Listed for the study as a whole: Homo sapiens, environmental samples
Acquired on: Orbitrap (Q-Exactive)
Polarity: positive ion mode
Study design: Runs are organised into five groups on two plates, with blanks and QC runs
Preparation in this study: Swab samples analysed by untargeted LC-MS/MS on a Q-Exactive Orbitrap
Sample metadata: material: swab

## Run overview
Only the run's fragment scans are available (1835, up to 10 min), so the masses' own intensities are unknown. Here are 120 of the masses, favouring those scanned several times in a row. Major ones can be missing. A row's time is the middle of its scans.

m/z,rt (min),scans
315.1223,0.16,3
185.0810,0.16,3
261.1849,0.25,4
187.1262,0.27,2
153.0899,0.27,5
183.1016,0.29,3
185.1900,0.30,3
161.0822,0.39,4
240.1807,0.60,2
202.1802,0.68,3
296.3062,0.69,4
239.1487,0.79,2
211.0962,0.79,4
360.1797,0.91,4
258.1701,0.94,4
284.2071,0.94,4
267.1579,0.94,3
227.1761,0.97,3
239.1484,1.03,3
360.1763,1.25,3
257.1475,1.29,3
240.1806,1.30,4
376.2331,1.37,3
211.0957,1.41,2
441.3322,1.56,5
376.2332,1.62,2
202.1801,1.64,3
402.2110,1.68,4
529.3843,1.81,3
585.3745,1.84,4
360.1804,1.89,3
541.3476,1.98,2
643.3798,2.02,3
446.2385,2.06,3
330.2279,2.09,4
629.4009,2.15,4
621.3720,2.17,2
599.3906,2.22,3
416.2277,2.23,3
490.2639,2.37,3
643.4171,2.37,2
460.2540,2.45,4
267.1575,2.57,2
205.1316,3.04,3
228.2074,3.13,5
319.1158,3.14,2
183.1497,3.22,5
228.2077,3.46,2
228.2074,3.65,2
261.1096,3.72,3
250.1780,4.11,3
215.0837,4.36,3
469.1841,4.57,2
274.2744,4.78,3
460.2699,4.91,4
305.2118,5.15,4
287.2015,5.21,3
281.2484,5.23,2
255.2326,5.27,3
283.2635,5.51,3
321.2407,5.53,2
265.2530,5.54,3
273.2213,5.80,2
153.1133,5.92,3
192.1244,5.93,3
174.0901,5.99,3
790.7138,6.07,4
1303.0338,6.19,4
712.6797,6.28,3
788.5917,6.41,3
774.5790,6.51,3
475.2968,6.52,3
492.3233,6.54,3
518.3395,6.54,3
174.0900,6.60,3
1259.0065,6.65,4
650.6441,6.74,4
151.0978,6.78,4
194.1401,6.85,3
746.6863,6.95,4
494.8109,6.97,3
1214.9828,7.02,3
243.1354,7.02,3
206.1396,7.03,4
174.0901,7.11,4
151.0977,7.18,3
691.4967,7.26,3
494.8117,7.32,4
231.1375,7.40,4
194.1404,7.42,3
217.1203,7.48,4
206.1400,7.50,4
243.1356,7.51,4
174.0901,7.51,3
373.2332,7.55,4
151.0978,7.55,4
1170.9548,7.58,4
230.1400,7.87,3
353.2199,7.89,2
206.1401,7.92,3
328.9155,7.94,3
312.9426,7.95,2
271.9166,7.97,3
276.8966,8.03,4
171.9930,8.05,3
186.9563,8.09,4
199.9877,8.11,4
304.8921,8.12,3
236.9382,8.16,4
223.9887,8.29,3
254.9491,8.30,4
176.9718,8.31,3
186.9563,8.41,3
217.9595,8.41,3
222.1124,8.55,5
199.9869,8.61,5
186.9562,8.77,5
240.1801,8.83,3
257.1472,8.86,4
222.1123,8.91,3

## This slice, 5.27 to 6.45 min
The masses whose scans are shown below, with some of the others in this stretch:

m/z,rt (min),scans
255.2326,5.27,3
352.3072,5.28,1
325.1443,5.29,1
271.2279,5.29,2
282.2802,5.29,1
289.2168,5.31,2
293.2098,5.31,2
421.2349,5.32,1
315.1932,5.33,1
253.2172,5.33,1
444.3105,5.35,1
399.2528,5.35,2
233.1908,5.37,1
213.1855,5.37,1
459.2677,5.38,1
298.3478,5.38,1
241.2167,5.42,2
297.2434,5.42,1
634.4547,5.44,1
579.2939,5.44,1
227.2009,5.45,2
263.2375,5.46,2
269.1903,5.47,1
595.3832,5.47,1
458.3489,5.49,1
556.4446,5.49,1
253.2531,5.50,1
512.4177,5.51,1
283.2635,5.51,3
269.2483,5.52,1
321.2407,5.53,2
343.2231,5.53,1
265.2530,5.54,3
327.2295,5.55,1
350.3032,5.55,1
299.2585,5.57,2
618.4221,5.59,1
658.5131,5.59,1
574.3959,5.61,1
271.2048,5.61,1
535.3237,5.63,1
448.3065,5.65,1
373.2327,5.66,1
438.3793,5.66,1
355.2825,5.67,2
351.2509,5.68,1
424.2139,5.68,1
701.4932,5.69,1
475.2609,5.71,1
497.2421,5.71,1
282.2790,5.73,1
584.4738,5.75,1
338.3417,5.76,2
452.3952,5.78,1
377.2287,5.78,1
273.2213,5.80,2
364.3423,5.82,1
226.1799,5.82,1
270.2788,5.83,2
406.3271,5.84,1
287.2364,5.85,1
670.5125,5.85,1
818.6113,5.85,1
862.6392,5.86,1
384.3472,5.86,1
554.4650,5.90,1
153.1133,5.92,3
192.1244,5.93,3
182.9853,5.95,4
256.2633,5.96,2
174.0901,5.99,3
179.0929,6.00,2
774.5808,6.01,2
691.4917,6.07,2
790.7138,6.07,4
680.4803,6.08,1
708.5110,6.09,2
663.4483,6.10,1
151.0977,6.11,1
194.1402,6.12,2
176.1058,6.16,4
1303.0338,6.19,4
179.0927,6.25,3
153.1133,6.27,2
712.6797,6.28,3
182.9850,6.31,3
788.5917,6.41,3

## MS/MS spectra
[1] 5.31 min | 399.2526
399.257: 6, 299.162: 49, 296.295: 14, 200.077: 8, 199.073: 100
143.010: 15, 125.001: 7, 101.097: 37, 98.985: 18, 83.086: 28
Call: Level 3: C18H39O7P | [M+H]+ | Tri(butoxyethyl)phosphate or isomer | CCCCOCCOP(=O)(OCCOCCCC)OCCOCCCC. Class: Organic acids and derivatives > Organic phosphoric acids and derivatives.
Peak assignments: 83.086: C6H11+ | 98.985: H4O4P+ | 101.097: C6H13O+ | 143.010: C2H8O5P+ | 199.073: C6H16O5P+ | 299.162: C12H28O6P+

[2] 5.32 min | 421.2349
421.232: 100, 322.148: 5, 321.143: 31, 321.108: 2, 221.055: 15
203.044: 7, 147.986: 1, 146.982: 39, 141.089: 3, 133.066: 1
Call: Appears at about the same time as scan 1, and together they fit one molecule, C18H39O7P, as [M+H]+ there and [M+Na]+ here. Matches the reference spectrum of Tri(butoxyethyl)phosphate. Formula C18H39O7P, ion [M+Na]+, structure O(CCOCCCC)P(=O)(OCCOCCCC)OCCOCCCC. Class: Organic phosphoric acids and derivatives.
Peak assignments: 141.089: C6H14NaO2+ | 146.982: C2H5NaO4P+ | 203.044: C6H13NaO4P+ | 221.055: C6H15NaO5P+ | 321.143: C12H27NaO6P+ | 421.232: precursor

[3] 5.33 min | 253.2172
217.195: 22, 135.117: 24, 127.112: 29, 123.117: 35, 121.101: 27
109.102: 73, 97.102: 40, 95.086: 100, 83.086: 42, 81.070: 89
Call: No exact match. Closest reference: FA 20:2 ([M+H]+ 309.2788), shifted by -56.0626 (-C4H8). Likely C16H28O2, observed as [M+H]+. Reads as C4H8 fewer (shorter chain). The scaffold is a hypothesis.
Peak assignments: 81.070: C6H9+ | 83.086: C6H11+ | 95.086: C7H11+ | 97.102: C7H13+ | 109.102: C8H13+ | 121.101: C9H13+ | 123.117: C9H15+ | 135.117: C10H15+ | 217.195: C16H25+ (2 H2O lost)

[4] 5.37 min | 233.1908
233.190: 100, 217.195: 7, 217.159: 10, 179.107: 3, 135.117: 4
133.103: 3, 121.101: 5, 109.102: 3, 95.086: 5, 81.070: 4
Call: Composition C16H25O+; not identified further. Confidence 0.97.
Peak assignments: 81.070: C6H9+ | 95.086: C7H11+ | 109.102: C8H13+ | 121.101: C9H13+ | 135.117: C10H15+ (C6H10O lost) | 217.159: C15H21O+ (CH4 lost) | 233.190: precursor

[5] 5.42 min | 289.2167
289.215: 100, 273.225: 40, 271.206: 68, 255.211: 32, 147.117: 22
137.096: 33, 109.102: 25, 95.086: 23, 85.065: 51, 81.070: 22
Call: Composition C19H29O2+; not identified further. Confidence 1.00.
Peak assignments: 81.070: C6H9+ | 85.065: C5H9O+ | 95.086: C7H11+ | 109.102: C8H13+ | 137.096: C9H13O+ | 147.117: C11H15+ | 271.206: C19H27O+ (H2O lost) | 289.215: precursor

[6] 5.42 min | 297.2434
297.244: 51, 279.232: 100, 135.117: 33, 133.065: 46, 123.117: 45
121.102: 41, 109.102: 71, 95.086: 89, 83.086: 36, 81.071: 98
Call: Composition C18H33O3+; not identified further. Confidence 1.00.
Peak assignments: 81.071: C6H9+ | 83.086: C6H11+ | 95.086: C7H11+ | 109.102: C8H13+ | 121.102: C9H13+ | 123.117: C9H15+ | 133.065: C9H9O+ | 135.117: C10H15+ | 279.232: C18H31O2+ (H2O lost) | 297.244: precursor

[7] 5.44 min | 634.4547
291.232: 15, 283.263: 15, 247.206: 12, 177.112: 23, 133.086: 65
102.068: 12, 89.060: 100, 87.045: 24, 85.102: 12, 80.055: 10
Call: Tentative: Nonoxynol-9 (C33H60O10, [M+NH4]+), CCCCCCCCCc1ccc(OCCOCCOCCOCCOCCOCCOCCOCCOCCO)cc1, or a close isomer. Class: Benzenoids > Phenol ethers.
Peak assignments: 85.102: C6H13+ | 87.045: C4H7O2+ | 89.060: C4H9O2+ | 133.086: C6H13O3+ | 177.112: C8H17O4+ | 247.206: C17H27O+ | 291.232: C19H31O2+

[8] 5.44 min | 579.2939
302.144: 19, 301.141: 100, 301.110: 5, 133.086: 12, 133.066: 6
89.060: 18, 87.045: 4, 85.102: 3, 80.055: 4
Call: Composition C32H44NaO8+; not identified further. Confidence 0.91.
Peak assignments: 87.045: C4H7O2+ | 301.110: C17H17O5+ | 301.141: C16H22NaO4+

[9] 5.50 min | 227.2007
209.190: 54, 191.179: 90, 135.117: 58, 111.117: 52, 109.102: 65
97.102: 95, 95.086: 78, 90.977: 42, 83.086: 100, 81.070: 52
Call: C14H27O2+; most likely C14H26O2 as [M+H]+. No structure assigned. Confidence 0.96.
Peak assignments: 81.070: C6H9+ | 83.086: C6H11+ | 95.086: C7H11+ | 97.102: C7H13+ | 109.102: C8H13+ | 111.117: C8H15+ | 191.179: C14H23+ (2 H2O lost) | 209.190: C14H25O+ (H2O lost)
Structure candidates, most likely first: 0.25 delta-Tetradecalactone, CCCCCCCCCC1CCCC(=O)O1 as [M+H]+ | 0.07 gamma-Tetradecalactone, CCCCCCCCCCC1CCC(=O)O1 as [M+H]+ | 0.06 hydroxytetradecanoate, CCCCCCCCCCCC(O)CC(=O)O as [M+H-H2O]+ | 0.62 something else

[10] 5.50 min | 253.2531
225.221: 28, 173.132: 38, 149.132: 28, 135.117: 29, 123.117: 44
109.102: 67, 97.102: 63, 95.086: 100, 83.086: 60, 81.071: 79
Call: Composition C17H33O+; not identified further. This scan alone may not settle the call. Confidence 0.95.
Peak assignments: 81.071: C6H9+ | 83.086: C6H11+ | 95.086: C7H11+ | 97.102: C7H13+ | 109.102: C8H13+ | 123.117: C9H15+ | 135.117: C10H15+ | 225.221: C15H29O+ (C2H4 lost)

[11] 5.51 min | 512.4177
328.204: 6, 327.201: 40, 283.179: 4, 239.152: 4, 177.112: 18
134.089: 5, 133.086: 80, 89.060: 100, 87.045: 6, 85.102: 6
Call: C26H58NO8+; most likely C26H54O8 as [M+NH4]+. No structure assigned. Confidence 0.95. Likely class: Organooxygen compounds.
Peak assignments: 85.102: C6H13+ | 87.045: C4H7O2+ | 89.060: C4H9O2+ | 133.086: C6H13O3+ | 177.112: C8H17O4+ | 327.201: C14H31O8+

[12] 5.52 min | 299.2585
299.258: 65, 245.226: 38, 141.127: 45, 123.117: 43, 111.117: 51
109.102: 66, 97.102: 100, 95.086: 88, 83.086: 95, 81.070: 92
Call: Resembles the [M+H]+ spectrum of FA 18:2 (m/z 281.2475); the precursor differs by +H2O. That gives C18H35O3+. Reads as water added: a hydrated form, or a less dehydrated ion of the same compound. The link is tentative.
Peak assignments: 81.070: C6H9+ | 83.086: C6H11+ | 95.086: C7H11+ | 97.102: C7H13+ | 109.102: C8H13+ | 111.117: C8H15+ | 123.117: C9H15+ | 141.127: C9H17O+ | 245.226: C18H29+ (3 H2O lost) | 299.258: precursor

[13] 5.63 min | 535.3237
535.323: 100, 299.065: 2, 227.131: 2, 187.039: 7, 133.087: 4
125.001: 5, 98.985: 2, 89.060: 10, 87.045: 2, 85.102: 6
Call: Fragments with one fitting formula: 133.087 C6H13O3+, 89.060 C4H9O2+, 87.045 C4H7O2+, 85.102 C6H13+. Often a marker: 133.087 (polyethylene glycol unit), 89.060 (polyethylene glycol unit); isomers are possible.

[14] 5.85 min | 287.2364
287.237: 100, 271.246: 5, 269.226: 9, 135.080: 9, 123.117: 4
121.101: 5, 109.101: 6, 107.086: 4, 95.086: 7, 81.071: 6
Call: Composition C20H31O+; not identified further. Confidence 1.00.
Peak assignments: 81.071: C6H9+ | 95.086: C7H11+ | 107.086: C8H11+ | 109.101: C8H13+ | 121.101: C9H13+ | 123.117: C9H15+ | 135.080: C9H11O+ | 269.226: C20H29+ (H2O lost) | 287.237: precursor

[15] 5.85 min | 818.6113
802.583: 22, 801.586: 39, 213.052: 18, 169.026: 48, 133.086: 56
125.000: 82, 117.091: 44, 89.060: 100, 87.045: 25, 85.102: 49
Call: Mass differences fit NH3 to 801.586. Fragments with one fitting formula: 89.060 C4H9O2+, 87.045 C4H7O2+, 85.102 C6H13+. Often a marker: 89.060 (polyethylene glycol unit); isomers are possible.

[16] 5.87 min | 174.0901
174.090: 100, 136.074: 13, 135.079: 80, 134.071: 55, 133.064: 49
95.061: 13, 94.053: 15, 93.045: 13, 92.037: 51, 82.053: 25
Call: Unassigned.

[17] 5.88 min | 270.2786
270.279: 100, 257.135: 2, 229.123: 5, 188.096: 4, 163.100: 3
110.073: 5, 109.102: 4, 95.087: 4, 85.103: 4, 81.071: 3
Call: Tentative composition C17H36NO+. This scan alone may not settle the call.

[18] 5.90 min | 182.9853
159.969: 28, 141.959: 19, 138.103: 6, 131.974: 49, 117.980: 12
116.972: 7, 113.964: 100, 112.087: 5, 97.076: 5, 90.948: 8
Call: Reads as inorganic or metal-containing ion. Confidence 0.80.

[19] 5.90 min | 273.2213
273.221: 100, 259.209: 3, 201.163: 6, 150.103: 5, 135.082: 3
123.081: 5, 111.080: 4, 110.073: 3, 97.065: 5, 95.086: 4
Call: C19H29O+; most likely C19H28O as [M+H]+. No structure assigned. Confidence 0.83.
Peak assignments: 95.086: C7H11+ | 97.065: C6H9O+ | 111.080: C7H11O+ | 123.081: C8H11O+ | 201.163: C15H21+ (C4H8O lost) | 273.221: precursor

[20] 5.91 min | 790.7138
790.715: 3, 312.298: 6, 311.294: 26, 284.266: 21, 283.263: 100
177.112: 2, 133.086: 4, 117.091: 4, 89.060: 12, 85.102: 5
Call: Fragments with one fitting formula: 89.060 C4H9O2+, 85.102 C6H13+.

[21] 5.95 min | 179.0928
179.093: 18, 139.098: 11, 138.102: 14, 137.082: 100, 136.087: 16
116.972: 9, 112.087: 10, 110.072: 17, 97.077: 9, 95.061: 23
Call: C8H11N4O+; most likely C8H10N4O as [M+H]+. No structure assigned. Confidence 0.84.
Peak assignments: 95.061: C5H7N2+ (C3H4N2O lost) | 97.077: C5H9N2+ (C3H2N2O lost) | 110.072: C5H8N3+ (C3H3NO lost) | 112.087: C5H10N3+ (C3HNO lost) | 136.087: C7H10N3+ (HNCO lost) | 137.082: C6H9N4+ (C2H2O lost) | 179.093: precursor

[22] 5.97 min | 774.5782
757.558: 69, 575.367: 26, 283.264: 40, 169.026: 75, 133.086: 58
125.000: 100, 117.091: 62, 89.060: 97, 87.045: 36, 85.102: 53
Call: Fragments with one fitting formula: 89.060 C4H9O2+, 87.045 C4H7O2+, 85.102 C6H13+. Often a marker: 89.060 (polyethylene glycol unit); isomers are possible.

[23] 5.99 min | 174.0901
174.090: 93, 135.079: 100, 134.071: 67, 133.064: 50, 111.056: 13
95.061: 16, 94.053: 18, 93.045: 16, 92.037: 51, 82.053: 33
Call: Unassigned.

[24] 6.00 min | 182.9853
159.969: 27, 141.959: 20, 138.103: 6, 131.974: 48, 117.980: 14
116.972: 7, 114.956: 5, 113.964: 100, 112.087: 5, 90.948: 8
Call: Reads as inorganic or metal-containing ion. Confidence 0.80.

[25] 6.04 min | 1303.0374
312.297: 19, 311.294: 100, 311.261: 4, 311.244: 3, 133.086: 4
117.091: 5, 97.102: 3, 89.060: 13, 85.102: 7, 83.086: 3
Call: Fragments with one fitting formula: 89.060 C4H9O2+, 85.102 C6H13+.

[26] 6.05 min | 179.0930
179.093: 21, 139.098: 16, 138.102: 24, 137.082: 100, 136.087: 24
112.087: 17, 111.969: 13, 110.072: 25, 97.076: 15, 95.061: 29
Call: C8H11N4O+; most likely C8H10N4O as [M+H]+. No structure assigned. Confidence 0.83.
Peak assignments: 95.061: C5H7N2+ (C3H4N2O lost) | 97.076: C5H9N2+ (C3H2N2O lost) | 110.072: C5H8N3+ (C3H3NO lost) | 112.087: C5H10N3+ (C3HNO lost) | 136.087: C7H10N3+ (HNCO lost) | 137.082: C6H9N4+ (C2H2O lost) | 179.093: precursor

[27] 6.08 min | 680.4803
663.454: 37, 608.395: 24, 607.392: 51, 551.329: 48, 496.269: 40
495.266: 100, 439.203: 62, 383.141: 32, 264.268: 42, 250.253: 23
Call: Composition C42H67NO4P+; not identified further. Confidence 0.94. Likely class: Organic phosphoric acids and derivatives.
Peak assignments: 250.253: C17H32N+ | 264.268: C18H34N+ | 383.141: C22H24O4P+ | 439.203: C26H32O4P+ | 495.266: C30H40O4P+ | 551.329: C34H48O4P+ | 607.392: C38H56O4P+ (C4H11N lost) | 663.454: C42H64O4P+ (NH3 lost)

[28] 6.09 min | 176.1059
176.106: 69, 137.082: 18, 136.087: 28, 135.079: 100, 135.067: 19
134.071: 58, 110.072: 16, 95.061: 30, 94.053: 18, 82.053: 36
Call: Fragments with one fitting formula: 134.071 C7H8N3+.

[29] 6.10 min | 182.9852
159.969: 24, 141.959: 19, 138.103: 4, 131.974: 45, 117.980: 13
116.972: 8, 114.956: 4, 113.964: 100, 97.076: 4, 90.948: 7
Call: Reads as inorganic or metal-containing ion. Confidence 0.80.

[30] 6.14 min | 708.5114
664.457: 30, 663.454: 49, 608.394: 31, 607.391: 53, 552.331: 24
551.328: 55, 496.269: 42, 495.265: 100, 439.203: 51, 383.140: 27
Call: Mass differences fit C2H7N to 663.454.

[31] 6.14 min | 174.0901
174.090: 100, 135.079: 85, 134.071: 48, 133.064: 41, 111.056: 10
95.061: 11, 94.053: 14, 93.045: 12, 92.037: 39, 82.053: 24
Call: No annotation.

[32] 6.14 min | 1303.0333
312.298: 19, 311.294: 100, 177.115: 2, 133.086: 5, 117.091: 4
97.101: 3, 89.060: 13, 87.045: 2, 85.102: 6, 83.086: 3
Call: Fragments with one fitting formula: 89.060 C4H9O2+, 85.102 C6H13+.

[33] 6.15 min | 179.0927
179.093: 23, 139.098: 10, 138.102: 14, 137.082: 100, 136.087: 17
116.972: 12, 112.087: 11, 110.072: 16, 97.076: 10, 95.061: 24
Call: C8H11N4O+; most likely C8H10N4O as [M+H]+. No structure assigned. Confidence 0.83.
Peak assignments: 95.061: C5H7N2+ (C3H4N2O lost) | 97.076: C5H9N2+ (C3H2N2O lost) | 110.072: C5H8N3+ (C3H3NO lost) | 112.087: C5H10N3+ (C3HNO lost) | 136.087: C7H10N3+ (HNCO lost) | 137.082: C6H9N4+ (C2H2O lost) | 179.093: precursor

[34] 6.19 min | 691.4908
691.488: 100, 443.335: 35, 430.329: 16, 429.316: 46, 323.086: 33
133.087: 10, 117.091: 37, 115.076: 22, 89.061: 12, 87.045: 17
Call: Fragments with one fitting formula: 133.087 C6H13O3+, 89.061 C4H9O2+, 87.045 C4H7O2+. Often a marker: 133.087 (polyethylene glycol unit), 89.061 (polyethylene glycol unit); isomers are possible.

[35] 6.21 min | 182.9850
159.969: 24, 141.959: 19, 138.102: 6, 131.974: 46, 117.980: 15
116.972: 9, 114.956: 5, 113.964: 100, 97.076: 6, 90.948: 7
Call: Reads as inorganic or metal-containing ion. Confidence 0.80.

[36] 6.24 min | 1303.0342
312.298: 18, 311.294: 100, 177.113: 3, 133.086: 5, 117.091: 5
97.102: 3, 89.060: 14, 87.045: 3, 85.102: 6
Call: Fragments with one fitting formula: 89.060 C4H9O2+, 85.102 C6H13+.

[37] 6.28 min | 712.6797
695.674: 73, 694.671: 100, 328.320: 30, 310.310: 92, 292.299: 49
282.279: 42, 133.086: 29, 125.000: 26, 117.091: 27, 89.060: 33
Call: [M+H]+ of Cer 44:0;O4, C44H89NO5. Confidence 0.91.
Peak assignments: 117.091: C6H13O2+ | 282.279: C18H36NO+ | 292.299: C20H38N+ | 310.310: C20H40NO+ | 328.320: C20H42NO2+ | 694.671: C44H88NO4+ (H2O lost)

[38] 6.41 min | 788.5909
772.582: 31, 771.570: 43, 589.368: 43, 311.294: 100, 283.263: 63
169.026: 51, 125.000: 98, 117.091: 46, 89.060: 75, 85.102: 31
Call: Fragments with one fitting formula: 89.060 C4H9O2+, 85.102 C6H13+. Often a marker: 89.060 (polyethylene glycol unit); isomers are possible.

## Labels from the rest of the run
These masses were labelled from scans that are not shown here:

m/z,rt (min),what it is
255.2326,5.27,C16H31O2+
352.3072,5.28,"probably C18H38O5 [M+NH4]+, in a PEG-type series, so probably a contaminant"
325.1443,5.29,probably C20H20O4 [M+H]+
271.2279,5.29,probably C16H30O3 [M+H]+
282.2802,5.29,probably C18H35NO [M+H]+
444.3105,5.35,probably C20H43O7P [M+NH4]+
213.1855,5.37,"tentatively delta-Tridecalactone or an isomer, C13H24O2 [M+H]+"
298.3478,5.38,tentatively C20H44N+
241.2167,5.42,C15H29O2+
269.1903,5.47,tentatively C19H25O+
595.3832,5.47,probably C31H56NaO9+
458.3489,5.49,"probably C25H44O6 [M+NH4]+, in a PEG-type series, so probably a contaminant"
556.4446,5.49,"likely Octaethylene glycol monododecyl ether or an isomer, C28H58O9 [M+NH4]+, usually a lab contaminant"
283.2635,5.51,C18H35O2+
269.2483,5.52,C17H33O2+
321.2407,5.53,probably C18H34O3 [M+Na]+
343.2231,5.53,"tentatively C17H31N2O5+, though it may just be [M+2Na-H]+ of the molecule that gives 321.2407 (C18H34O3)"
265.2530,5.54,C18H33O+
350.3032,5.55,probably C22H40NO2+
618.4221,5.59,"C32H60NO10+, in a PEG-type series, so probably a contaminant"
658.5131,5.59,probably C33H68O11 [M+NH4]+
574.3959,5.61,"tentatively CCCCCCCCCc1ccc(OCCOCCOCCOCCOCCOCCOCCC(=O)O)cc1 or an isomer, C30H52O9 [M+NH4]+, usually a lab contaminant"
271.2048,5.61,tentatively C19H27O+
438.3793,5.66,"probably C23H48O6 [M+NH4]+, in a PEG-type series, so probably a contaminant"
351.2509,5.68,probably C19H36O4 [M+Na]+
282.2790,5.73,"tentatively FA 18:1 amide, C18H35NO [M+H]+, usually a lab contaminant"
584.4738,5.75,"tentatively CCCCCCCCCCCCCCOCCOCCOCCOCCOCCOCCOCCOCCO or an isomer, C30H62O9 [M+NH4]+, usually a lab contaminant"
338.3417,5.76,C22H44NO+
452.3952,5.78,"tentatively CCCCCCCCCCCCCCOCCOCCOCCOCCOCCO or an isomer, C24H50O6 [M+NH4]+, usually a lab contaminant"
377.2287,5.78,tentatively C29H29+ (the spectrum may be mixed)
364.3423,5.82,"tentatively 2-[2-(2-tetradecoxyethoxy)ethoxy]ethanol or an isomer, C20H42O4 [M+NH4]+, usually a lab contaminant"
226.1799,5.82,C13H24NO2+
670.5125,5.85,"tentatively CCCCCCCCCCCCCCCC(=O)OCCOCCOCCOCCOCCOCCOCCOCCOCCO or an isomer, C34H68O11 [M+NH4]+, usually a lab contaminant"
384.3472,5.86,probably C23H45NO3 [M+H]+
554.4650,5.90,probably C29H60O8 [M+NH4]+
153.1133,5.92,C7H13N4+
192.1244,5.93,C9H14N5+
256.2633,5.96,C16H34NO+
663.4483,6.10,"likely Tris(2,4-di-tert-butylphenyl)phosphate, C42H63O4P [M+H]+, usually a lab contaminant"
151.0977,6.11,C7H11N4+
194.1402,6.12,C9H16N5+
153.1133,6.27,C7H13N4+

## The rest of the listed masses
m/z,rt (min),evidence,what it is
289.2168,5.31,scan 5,C19H29O2+
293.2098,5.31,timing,probably [M+Na]+ of the molecule that gives 271.2279 (C16H30O3)
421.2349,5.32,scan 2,"putatively Tri(butoxyethyl)phosphate, C18H39O7P [M+Na]+, usually a lab contaminant"
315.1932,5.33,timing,probably [M+2Na-H]+ of the molecule that gives 271.2279 (C16H30O3)
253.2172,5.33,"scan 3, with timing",probably [M+H-H2O]+ of the molecule that gives 271.2279 (C16H30O3)
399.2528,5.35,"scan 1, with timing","probably [M+H]+ of the molecule that gives 421.2349 (putatively Tri(butoxyethyl)phosphate), usually a lab contaminant"
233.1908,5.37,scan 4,C16H25O+
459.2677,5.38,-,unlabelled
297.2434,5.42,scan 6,C18H33O3+
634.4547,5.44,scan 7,"tentatively Nonoxynol-9 or an isomer, C33H60O10 [M+NH4]+, usually a lab contaminant"
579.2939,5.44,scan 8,C32H44NaO8+
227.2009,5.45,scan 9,probably C14H26O2 [M+H]+
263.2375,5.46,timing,probably [M+H-2H2O]+ of the molecule that gives 321.2407 (C18H34O3)
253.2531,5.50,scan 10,probably C17H33O+
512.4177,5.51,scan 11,probably C26H54O8 [M+NH4]+
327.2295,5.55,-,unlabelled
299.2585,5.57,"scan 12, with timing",probably [M+H]+ of the molecule that gives 321.2407 (C18H34O3)
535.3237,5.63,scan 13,unlabelled
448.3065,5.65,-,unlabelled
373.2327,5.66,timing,probably [M+2Na-H]+ of the molecule that gives 351.2509 (C19H36O4)
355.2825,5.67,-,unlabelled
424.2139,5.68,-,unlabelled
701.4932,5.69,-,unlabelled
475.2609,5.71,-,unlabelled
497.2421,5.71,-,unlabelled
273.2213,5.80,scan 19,probably C19H28O [M+H]+
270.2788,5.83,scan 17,tentatively C17H36NO+
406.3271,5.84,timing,probably [M+Na]+ of the molecule that gives 384.3472 (C23H45NO3)
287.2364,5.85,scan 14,C20H31O+
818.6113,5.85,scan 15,unlabelled
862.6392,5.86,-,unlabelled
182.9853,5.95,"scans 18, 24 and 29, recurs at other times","probably an inorganic or metal-containing ion (perhaps background, or a peak's tail)"
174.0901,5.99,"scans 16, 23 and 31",unlabelled
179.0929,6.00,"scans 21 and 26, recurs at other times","probably C8H10N4O [M+H]+ (perhaps background, or a peak's tail)"
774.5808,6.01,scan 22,unlabelled
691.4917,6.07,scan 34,unlabelled
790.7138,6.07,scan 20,unlabelled
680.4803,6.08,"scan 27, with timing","probably [M+NH4]+ of the molecule that gives 663.4483 (likely Tris(2,4-di-tert-butylphenyl)phosphate), usually a lab contaminant"
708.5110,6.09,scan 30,unlabelled
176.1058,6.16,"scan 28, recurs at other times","unlabelled (perhaps background, or a peak's tail)"
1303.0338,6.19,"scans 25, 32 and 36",unlabelled
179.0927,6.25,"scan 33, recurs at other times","probably C8H10N4O [M+H]+ (perhaps background, or a peak's tail)"
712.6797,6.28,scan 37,"Cer 44:0;O4, C44H89NO5 [M+H]+"
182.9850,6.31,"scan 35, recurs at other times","probably an inorganic or metal-containing ion (perhaps background, or a peak's tail)"
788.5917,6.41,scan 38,unlabelled

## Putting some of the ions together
- At 5.29 min, 4 masses probably come from one molecule, C16H30O3: 271.2279 [M+H]+, 293.2098 [M+Na]+, 253.2172 [M+H-H2O]+ and 315.1932 [M+2Na-H]+.
- At 5.32 min, 2 masses probably come from one molecule, putatively Tri(butoxyethyl)phosphate (C18H39O7P), usually a lab contaminant: 421.2349 [M+Na]+ and 399.2528 [M+H]+.
- At 5.53 min, 3 masses probably come from one molecule, C18H34O3: 321.2407 [M+Na]+, 299.2585 [M+H]+ and 263.2375 [M+H-2H2O]+.
- At 5.68 min, 2 masses probably come from one molecule, C19H36O4: 351.2509 [M+Na]+ and 373.2327 [M+2Na-H]+.
- At 5.86 min, 2 masses probably come from one molecule, C23H45NO3: 384.3472 [M+H]+ and 406.3271 [M+Na]+.
- At 6.10 min, 2 masses probably come from one molecule, likely Tris(2,4-di-tert-butylphenyl)phosphate (C42H63O4P), usually a lab contaminant: 663.4483 [M+H]+ and 680.4803 [M+NH4]+.